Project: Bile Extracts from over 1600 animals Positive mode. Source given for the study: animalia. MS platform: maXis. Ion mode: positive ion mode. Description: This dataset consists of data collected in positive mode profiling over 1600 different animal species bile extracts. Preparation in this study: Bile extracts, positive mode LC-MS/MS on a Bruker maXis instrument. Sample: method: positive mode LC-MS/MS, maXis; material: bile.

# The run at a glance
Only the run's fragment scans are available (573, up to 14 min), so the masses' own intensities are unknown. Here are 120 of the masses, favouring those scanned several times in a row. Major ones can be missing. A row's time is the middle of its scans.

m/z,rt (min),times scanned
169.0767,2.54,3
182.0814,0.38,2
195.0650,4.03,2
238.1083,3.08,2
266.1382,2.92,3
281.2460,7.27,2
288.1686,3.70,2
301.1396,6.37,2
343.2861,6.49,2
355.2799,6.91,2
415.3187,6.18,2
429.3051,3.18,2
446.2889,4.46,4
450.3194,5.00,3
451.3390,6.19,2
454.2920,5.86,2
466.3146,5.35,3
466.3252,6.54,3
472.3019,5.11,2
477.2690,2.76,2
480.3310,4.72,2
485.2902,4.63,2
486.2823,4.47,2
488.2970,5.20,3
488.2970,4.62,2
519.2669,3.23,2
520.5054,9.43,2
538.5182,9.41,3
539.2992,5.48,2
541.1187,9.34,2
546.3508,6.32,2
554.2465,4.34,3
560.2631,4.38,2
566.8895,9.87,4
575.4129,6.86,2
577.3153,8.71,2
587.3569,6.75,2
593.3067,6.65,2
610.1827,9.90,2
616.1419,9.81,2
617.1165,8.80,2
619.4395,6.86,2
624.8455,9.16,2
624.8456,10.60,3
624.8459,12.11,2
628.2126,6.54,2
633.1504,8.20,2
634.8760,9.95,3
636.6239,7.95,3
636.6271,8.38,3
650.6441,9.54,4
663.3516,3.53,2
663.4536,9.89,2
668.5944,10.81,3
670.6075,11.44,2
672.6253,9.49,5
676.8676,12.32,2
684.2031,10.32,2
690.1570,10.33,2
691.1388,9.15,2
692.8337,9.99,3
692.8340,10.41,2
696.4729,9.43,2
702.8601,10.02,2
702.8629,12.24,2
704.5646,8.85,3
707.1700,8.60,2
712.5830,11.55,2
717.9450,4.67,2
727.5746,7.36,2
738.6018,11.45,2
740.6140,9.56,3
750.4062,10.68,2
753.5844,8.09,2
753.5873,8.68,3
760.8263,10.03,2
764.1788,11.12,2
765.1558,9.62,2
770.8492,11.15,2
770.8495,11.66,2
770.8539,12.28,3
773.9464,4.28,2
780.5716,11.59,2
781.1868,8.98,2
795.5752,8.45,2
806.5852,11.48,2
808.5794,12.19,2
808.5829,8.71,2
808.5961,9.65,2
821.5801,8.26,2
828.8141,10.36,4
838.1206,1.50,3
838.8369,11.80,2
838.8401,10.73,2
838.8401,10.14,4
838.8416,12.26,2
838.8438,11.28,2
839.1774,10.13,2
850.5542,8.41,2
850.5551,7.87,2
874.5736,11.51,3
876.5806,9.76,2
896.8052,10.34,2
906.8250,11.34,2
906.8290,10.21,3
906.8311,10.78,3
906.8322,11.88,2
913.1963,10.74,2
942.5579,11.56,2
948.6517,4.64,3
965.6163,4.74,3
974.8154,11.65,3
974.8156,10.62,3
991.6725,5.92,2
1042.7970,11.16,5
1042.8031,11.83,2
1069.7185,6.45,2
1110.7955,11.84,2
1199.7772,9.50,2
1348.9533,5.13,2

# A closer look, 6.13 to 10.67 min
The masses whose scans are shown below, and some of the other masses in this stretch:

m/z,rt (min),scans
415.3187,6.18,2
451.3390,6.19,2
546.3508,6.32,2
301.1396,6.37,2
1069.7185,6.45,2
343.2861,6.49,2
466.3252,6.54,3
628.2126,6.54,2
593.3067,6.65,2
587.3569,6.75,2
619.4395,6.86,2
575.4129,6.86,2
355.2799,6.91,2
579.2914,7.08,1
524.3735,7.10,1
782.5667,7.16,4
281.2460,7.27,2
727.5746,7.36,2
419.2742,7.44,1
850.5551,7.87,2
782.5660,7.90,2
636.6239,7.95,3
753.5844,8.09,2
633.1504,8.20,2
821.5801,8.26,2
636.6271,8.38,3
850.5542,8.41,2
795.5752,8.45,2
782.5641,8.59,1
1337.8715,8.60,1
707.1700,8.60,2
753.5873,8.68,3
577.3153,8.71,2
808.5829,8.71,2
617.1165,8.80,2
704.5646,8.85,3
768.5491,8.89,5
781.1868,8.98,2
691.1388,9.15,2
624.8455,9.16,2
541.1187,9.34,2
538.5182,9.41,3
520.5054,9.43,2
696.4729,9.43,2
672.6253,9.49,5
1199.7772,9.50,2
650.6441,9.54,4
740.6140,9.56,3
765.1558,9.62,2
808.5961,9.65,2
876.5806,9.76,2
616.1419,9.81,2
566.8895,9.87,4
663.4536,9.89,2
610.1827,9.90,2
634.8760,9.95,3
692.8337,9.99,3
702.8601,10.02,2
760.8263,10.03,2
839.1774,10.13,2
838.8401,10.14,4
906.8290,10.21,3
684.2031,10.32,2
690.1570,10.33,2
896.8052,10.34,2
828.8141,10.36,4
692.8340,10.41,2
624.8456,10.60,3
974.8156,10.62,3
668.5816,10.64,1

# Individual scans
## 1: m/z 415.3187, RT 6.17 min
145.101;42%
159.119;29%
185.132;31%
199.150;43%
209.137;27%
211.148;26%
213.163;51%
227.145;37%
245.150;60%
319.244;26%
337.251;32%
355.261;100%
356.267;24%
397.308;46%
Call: Ion formula C27H43O3+; adduct and structure open. (p = 1.00). Likely class: Steroids and steroid derivatives. May be an in-source fragment.
Assigned peaks: 397.308 = C27H41O2+ (H2O lost) | 355.261 = C24H35O2+ (C3H8O lost) | 337.251 = C24H33O+ | 319.244 = C24H31+ | 213.163 = C16H21+ | 211.148 = C16H19+ | 185.132 = C14H17+ | 145.101 = C11H13+

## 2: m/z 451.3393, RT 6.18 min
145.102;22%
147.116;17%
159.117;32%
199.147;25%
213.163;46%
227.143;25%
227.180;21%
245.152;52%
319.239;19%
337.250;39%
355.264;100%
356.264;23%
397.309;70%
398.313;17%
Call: Level 3: related to the [M+H]+ ion of a known compound, CC(CCC(=O)OCC=CCO)C1CCC2C3C(O)CC4CC(O)CCC4(C)C3CC(O)C12C, with -CO (-27.9949 Da). That gives C27H46O5 ([M+H]+). The formula is firmer than the structure.
Assigned peaks: 397.309 = C27H41O2+ (3 H2O lost) | 355.264 = C24H35O2+ | 337.250 = C24H33O+ | 319.239 = C24H31+ | 245.152 = C16H21O2+ | 227.180 = C17H23+ | 227.143 = C16H19O+ | 213.163 = C16H21+ | 199.147 = C15H19+ | 159.117 = C12H15+ | 147.116 = C11H15+ | 145.102 = C11H13+

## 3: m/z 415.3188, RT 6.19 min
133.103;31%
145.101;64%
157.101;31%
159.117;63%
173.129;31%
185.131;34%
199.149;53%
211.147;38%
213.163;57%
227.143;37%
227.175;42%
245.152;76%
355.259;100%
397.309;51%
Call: Elutes with scan 2, and the two masses fit one molecule, C27H46O5, as [M+H]+ there and [M+H-2H2O]+ here. That would make the ion C27H43O3+.
Assigned peaks: 397.309 = C27H41O2+ (H2O lost) | 355.259 = C24H35O2+ (C3H8O lost) | 245.152 = C16H21O2+ (C11H22O lost) | 227.143 = C16H19O+ (C11H24O2 lost) | 213.163 = C16H21+ | 211.147 = C16H19+ | 199.149 = C15H19+ | 185.131 = C14H17+ | 159.117 = C12H15+ | 157.101 = C12H13+ | 145.101 = C11H13+

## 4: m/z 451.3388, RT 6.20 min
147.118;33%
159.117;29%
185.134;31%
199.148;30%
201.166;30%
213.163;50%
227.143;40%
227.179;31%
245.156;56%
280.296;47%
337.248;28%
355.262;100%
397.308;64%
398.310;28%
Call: Ion C27H47O5+, likely [M+H]+ of C27H46O5; structure open. (p = 0.83). Likely class: Steroids and steroid derivatives.
Possible structures for C27H46O5 [M+H]+ (probability): 0.45 CC(C)OC(=O)CCC(C)C1CCC2C3C(O)CC4CC(O)CCC4(C)C3CC(O)C12C | 0.06 CCCC1C(O)C2C(CC(O)C3(C)C(C(C)CCC(=O)O)CCC23)C2(C)CCC(O)CC12 | 0.04 CCCOC(=O)CCC(C)C1CCC2C3C(O)CC4CC(O)CCC4(C)C3CC(O)C12C | 0.45 not listed
Assigned peaks: 397.308 = C27H41O2+ (3 H2O lost) | 355.262 = C24H35O2+ | 227.179 = C17H23+ | 227.143 = C16H19O+ | 213.163 = C16H21+ | 199.148 = C15H19+ | 159.117 = C12H15+ | 147.118 = C11H15+

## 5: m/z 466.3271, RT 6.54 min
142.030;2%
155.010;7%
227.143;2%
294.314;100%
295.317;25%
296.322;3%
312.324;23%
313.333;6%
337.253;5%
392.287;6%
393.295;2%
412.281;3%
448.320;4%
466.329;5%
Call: Ion C23H49NO6P+, likely [M+H]+ of C23H48NO6P; structure open. (p = 0.97).
Possible structures for C23H48NO6P [M+H]+ (probability): 0.09 CCCCCCCCC=CCCCCCCCCNCCOP(=O)(O)OCC(O)CO (in silico) | 0.91 not listed
Assigned peaks: 466.329 = precursor | 448.320 = C23H47NO5P+ (H2O lost) | 312.324 = C20H42NO+ (C3H7O5P lost) | 294.314 = C20H40N+ (C3H9O6P lost) | 155.010 = C3H8O5P+

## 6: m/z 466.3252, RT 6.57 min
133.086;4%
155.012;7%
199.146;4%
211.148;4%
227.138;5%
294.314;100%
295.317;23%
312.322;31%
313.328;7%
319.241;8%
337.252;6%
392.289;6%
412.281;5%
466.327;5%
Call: Ion C23H49NO6P+, likely [M+H]+ of C23H48NO6P; structure open. (p = 0.94).
Possible structures for C23H48NO6P [M+H]+ (probability): 0.09 CCCCCCCCC=CCCCCCCCCNCCOP(=O)(O)OCC(O)CO (in silico) | 0.91 not listed
Assigned peaks: 466.327 = precursor | 412.281 = C19H43NO6P+ (C4H6 lost) | 392.289 = C20H43NO4P+ (C3H6O2 lost) | 319.241 = C17H36O3P+ (C6H13NO3 lost) | 294.314 = C20H40N+ (C3H9O6P lost) | 199.146 = C15H19+

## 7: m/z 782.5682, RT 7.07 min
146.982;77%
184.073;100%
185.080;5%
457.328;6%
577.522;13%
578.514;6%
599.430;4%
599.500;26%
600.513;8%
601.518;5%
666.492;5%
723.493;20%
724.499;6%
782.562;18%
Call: Ion formula C42H82NNaO8P+; adduct and structure open. (p = 0.97).
Assigned peaks: 782.562 = precursor | 723.493 = C39H73NaO8P+ (C3H9N lost) | 185.080 = C9H13O4+ | 146.982 = C2H5NaO4P+

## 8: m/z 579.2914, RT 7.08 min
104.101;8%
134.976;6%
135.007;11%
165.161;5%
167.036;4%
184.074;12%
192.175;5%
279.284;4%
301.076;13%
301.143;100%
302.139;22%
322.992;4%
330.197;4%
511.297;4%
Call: Ion formula probably C32H44NaO8+. This scan alone may not settle the call. (p = 0.89)

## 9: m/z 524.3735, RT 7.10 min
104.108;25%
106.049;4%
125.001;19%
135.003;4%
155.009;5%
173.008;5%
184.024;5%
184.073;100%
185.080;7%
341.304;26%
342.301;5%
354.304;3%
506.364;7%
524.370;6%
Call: Level 3: C26H54NO7P | [M+H]+ | LPC 18:0 or isomer. Branching and the place of the chain on the backbone are not determined.
Assigned peaks: 524.370 = precursor | 506.364 = C26H53NO6P+ (H2O lost) | 341.304 = C21H41O3+ (C5H14NO4P lost) | 184.073 = C5H15NO4P+ | 125.001 = C2H6O4P+ | 104.108 = C5H14NO+

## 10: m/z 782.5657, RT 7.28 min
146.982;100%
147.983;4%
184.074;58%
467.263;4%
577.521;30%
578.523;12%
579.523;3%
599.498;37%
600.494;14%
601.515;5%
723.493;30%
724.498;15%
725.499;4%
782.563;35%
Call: [M+Na]+ of PC 34:1, C42H82NO8P. (p = 0.93).
Assigned peaks: 782.563 = precursor | 723.493 = C39H73NaO8P+ (C3H9N lost) | 600.494 = C36H67NNaO4+ (C6H15O4P lost) | 146.982 = C2H5NaO4P+

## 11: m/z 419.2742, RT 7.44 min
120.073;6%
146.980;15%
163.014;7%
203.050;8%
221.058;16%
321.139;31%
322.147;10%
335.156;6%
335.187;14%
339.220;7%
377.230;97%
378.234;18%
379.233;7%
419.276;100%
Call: Ion C23H40NaO5+, likely [M+Na]+ of C23H40O5; structure open. This scan alone may not settle the call. (p = 0.78).
Assigned peaks: 419.276 = precursor | 377.230 = C20H34NaO5+ (C3H6 lost)

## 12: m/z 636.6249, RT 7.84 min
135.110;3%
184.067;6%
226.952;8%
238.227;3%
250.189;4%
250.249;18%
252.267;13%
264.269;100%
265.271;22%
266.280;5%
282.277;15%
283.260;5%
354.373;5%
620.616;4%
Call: Level 3: Cer 18:1;O2/23:0 | C41H81NO3 | [M+H]+. Double-bond positions are not determined.
Assigned peaks: 354.373 = C23H48NO+ | 282.277 = C18H36NO+ | 264.269 = C18H34N+ | 252.267 = C17H34N+

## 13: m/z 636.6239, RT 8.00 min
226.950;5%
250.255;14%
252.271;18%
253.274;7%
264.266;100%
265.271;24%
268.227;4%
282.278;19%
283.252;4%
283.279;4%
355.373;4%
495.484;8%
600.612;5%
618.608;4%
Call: [M+H]+ of Cer 18:1;O2/23:0, C41H81NO3 (rule-based lipid annotation). Double-bond positions are not determined.
Assigned peaks: 600.612 = C41H78NO+ (2 H2O lost) | 282.278 = C18H36NO+ | 268.227 = C16H30NO2+ | 264.266 = C18H34N+

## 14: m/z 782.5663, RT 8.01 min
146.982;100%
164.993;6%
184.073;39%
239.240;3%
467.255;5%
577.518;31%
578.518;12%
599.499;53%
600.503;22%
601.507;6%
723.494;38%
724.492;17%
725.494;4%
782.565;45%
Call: Ion C42H82NNaO8P+, likely [M+Na]+ of C42H82NO8P; structure open. (p = 0.96).
Assigned peaks: 782.565 = precursor | 724.492 = C38H72NNaO8P+ (C4H10 lost) | 723.494 = C39H73NaO8P+ (C3H9N lost) | 467.255 = C23H41NaO6P+ | 146.982 = C2H5NaO4P+

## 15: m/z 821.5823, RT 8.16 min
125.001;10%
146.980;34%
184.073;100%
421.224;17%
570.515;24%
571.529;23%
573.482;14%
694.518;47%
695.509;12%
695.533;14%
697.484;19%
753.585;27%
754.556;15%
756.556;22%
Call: Tentatively the lipid PC 38:7 (C46H78NO8P, [M+NH4]+). This scan alone may not settle the call. (p = 0.55).
Assigned peaks: 756.556 = C42H79NO8P+ (C4H3N lost) | 697.484 = C39H70O8P+ (C7H12N2 lost) | 695.509 = C39H72N2O6P+ (C7H10O2 lost) | 184.073 = C5H15NO4P+ | 125.001 = C2H6O4P+

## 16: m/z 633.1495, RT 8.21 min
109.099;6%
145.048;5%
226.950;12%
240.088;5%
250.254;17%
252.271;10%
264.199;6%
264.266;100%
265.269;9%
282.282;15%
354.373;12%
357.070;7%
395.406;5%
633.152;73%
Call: Likely siloxane background ion. This scan alone may not settle the call. (p = 0.93)

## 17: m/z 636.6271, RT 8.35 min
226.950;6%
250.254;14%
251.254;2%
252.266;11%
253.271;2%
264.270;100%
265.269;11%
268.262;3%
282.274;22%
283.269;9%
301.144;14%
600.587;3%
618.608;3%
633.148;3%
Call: Tentatively the lipid Cer 41:1;O2 (C41H81NO3, [M+H]+). This scan alone may not settle the call. (p = 0.52).
Assigned peaks: 264.270 = C18H34N+ | 250.254 = C17H32N+

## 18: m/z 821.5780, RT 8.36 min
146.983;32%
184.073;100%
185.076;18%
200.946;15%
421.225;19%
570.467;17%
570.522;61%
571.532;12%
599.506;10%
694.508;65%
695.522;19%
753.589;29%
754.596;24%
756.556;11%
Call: Likely the lipid PC 38:7 (C46H78NO8P, [M+NH4]+). (p = 0.76).
Assigned peaks: 756.556 = C42H79NO8P+ (C4H3N lost) | 570.522 = C38H68NO2+ | 184.073 = C5H15NO4P+ | 146.983 = C4H4O4P+

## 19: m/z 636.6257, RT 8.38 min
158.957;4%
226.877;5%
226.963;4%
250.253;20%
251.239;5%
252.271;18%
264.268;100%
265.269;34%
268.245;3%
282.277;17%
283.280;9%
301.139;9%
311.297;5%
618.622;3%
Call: ceramide; Cer 18:1;O2/23:0; C41H81NO3; [M+H]+. Double-bond positions are not determined.
Assigned peaks: 311.297 = C20H39O2+ | 282.277 = C18H36NO+ | 264.268 = C18H34N+ | 251.239 = C17H31O+ | 250.253 = C17H32N+

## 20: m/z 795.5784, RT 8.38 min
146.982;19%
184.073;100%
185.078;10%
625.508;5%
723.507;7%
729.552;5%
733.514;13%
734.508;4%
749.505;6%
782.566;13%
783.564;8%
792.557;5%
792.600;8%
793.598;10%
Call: Ion formula probably C45H81NO8P+.

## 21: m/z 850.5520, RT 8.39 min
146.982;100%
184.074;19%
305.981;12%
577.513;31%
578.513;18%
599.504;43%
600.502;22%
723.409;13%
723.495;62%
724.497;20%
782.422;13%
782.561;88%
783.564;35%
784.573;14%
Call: Ion formula probably C45H82NNaO10P+. This ion alone may not settle the call. (p = 0.62).
Assigned peaks: 146.982 = C2H5NaO4P+

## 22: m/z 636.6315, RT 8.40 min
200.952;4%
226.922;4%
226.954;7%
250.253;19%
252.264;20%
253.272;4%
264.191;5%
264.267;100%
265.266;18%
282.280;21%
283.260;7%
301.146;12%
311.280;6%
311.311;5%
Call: Ion C41H82NO3+, likely [M+H]+ of C41H81NO3; structure open. (p = 0.94).
Assigned peaks: 282.280 = C18H36NO+ | 264.267 = C18H34N+ | 250.253 = C17H32N+

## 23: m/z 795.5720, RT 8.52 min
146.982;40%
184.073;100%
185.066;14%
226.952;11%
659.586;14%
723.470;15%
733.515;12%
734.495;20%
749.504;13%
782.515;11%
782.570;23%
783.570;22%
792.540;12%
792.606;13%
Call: Ion formula probably C45H81NO8P+.

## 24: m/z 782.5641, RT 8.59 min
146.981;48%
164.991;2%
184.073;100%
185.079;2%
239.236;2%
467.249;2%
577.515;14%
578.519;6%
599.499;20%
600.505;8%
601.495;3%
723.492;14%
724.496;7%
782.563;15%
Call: Ion formula C42H82NNaO8P+; adduct and structure open. (p = 0.97).
Assigned peaks: 782.563 = precursor | 723.492 = C39H73NaO8P+ (C3H9N lost) | 146.981 = C2H5NaO4P+

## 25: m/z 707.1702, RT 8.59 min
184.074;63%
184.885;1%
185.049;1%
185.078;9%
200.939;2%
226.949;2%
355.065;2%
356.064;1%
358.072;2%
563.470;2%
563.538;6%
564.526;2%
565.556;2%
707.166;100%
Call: Likely siloxane background ion. This scan alone may not settle the call. (p = 0.93)

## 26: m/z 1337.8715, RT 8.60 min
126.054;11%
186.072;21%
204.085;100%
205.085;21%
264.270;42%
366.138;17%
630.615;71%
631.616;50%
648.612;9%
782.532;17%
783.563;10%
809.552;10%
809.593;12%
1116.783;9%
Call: Ion formula probably C68H125N2O23+. (p = 0.61).
Assigned peaks: 366.138 = C14H24NO10+ | 264.270 = C18H34N+ | 205.085 = C12H13O3+ | 204.085 = C8H14NO5+ | 126.054 = C6H8NO2+

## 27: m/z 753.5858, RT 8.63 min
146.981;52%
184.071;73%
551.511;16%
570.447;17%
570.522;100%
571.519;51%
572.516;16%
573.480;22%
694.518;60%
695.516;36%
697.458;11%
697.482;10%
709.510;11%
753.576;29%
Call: Ion formula probably C41H83N2NaO6P+. (p = 0.67).
Assigned peaks: 694.518 = C38H74NNaO6P+ (C3H9N lost)

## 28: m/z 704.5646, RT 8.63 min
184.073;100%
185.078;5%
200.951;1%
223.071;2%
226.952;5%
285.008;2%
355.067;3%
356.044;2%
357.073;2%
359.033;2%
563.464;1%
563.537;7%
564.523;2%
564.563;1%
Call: Ion formula probably C39H79NO7P+. (p = 0.87).
Assigned peaks: 563.537 = C37H71O3+ (C2H8NO4P lost) | 184.073 = C5H15NO4P+

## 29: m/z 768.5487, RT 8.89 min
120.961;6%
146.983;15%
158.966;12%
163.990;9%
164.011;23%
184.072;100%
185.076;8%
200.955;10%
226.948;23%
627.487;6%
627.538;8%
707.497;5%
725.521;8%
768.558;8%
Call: Ion formula probably C43H79NO8P+.
Assigned peaks: 768.558 = precursor | 707.497 = C41H72O7P+ (C2H7NO lost) | 627.538 = C41H71O4+ (C2H8NO4P lost) | 184.072 = C5H15NO4P+ | 164.011 = C4H7NO4P+ | 146.983 = C4H4O4P+

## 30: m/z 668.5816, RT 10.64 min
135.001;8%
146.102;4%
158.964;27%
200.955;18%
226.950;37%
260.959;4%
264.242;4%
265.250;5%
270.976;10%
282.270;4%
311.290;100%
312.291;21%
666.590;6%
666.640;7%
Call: Ion formula probably C40H78NO6+. Some main peaks are unassigned, so the spectrum may be mixed.

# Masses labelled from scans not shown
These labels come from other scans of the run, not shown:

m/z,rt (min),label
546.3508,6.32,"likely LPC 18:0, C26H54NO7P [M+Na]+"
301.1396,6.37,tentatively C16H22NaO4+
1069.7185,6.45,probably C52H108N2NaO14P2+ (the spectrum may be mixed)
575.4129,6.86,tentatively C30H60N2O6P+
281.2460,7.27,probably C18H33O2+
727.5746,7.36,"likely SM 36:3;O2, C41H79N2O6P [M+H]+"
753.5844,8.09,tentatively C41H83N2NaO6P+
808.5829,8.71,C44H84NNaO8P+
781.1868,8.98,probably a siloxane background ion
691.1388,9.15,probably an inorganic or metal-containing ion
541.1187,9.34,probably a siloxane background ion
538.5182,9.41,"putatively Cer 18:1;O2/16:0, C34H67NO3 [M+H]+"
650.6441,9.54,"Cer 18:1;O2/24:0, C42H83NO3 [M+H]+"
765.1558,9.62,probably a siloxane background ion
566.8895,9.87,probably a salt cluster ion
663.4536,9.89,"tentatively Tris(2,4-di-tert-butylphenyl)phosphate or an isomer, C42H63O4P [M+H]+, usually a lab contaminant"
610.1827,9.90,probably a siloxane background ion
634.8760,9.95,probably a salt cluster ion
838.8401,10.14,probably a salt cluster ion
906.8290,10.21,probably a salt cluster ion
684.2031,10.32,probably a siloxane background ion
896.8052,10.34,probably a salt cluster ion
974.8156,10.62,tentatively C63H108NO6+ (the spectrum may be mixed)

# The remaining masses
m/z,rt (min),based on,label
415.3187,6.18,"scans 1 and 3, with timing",probably [M+H-2H2O]+ of the molecule that gives 451.3390 (C27H46O5)
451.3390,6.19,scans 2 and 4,probably C27H46O5 [M+H]+
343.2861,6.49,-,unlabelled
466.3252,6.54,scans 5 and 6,probably C23H48NO6P [M+H]+
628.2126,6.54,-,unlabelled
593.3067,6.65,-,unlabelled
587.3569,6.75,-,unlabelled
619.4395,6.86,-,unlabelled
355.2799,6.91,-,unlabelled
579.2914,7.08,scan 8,tentatively C32H44NaO8+
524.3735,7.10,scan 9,"tentatively LPC 18:0 or an isomer, C26H54NO7P [M+H]+"
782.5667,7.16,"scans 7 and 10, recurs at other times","PC 34:1, C42H82NO8P [M+Na]+ (perhaps background, or a peak's tail)"
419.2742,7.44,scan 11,probably C23H40O5 [M+Na]+
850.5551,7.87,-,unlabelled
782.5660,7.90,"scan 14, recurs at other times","probably C42H82NO8P [M+Na]+ (perhaps background, or a peak's tail)"
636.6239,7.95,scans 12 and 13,"Cer 18:1;O2/23:0, C41H81NO3 [M+H]+"
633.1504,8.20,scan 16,probably a siloxane background ion
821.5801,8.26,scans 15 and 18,"likely PC 38:7, C46H78NO8P [M+NH4]+"
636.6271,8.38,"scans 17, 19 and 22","Cer 18:1;O2/23:0, C41H81NO3 [M+H]+"
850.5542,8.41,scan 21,tentatively C45H82NNaO10P+
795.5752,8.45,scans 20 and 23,perhaps an isotope peak of C45H81NO8P+
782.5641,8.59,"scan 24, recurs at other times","C42H82NNaO8P+ (perhaps background, or a peak's tail)"
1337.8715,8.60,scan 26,tentatively C68H125N2O23+
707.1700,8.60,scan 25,probably a siloxane background ion
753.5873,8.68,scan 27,tentatively C41H83N2NaO6P+
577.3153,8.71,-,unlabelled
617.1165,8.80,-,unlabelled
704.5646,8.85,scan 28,tentatively C39H79NO7P+
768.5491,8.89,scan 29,tentatively C43H79NO8P+
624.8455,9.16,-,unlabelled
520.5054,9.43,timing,probably [M+H-H2O]+ of the molecule that gives 538.5182 (putatively Cer 18:1;O2/16:0)
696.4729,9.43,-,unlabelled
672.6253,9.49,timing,probably [M+Na]+ of the molecule that gives 650.6441 (Cer 18:1;O2/24:0)
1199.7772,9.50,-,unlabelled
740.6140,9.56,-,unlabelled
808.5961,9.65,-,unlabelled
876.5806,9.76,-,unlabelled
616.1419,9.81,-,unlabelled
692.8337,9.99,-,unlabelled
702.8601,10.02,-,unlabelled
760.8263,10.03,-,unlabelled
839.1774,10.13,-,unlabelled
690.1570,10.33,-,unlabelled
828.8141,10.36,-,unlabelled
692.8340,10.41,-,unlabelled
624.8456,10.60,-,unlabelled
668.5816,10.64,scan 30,tentatively C40H78NO6+ (the spectrum may be mixed)

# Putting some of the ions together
- At 6.19 min, 2 masses probably come from one molecule, C27H46O5: 451.3390 [M+H]+ and 415.3187 [M+H-2H2O]+.
- At 9.41 min, 2 masses probably come from one molecule, putatively Cer 18:1;O2/16:0 (C34H67NO3): 538.5182 [M+H]+ and 520.5054 [M+H-H2O]+.
- At 9.54 min, 2 masses probably come from one molecule, Cer 18:1;O2/24:0 (C42H83NO3): 650.6441 [M+H]+ and 672.6253 [M+Na]+.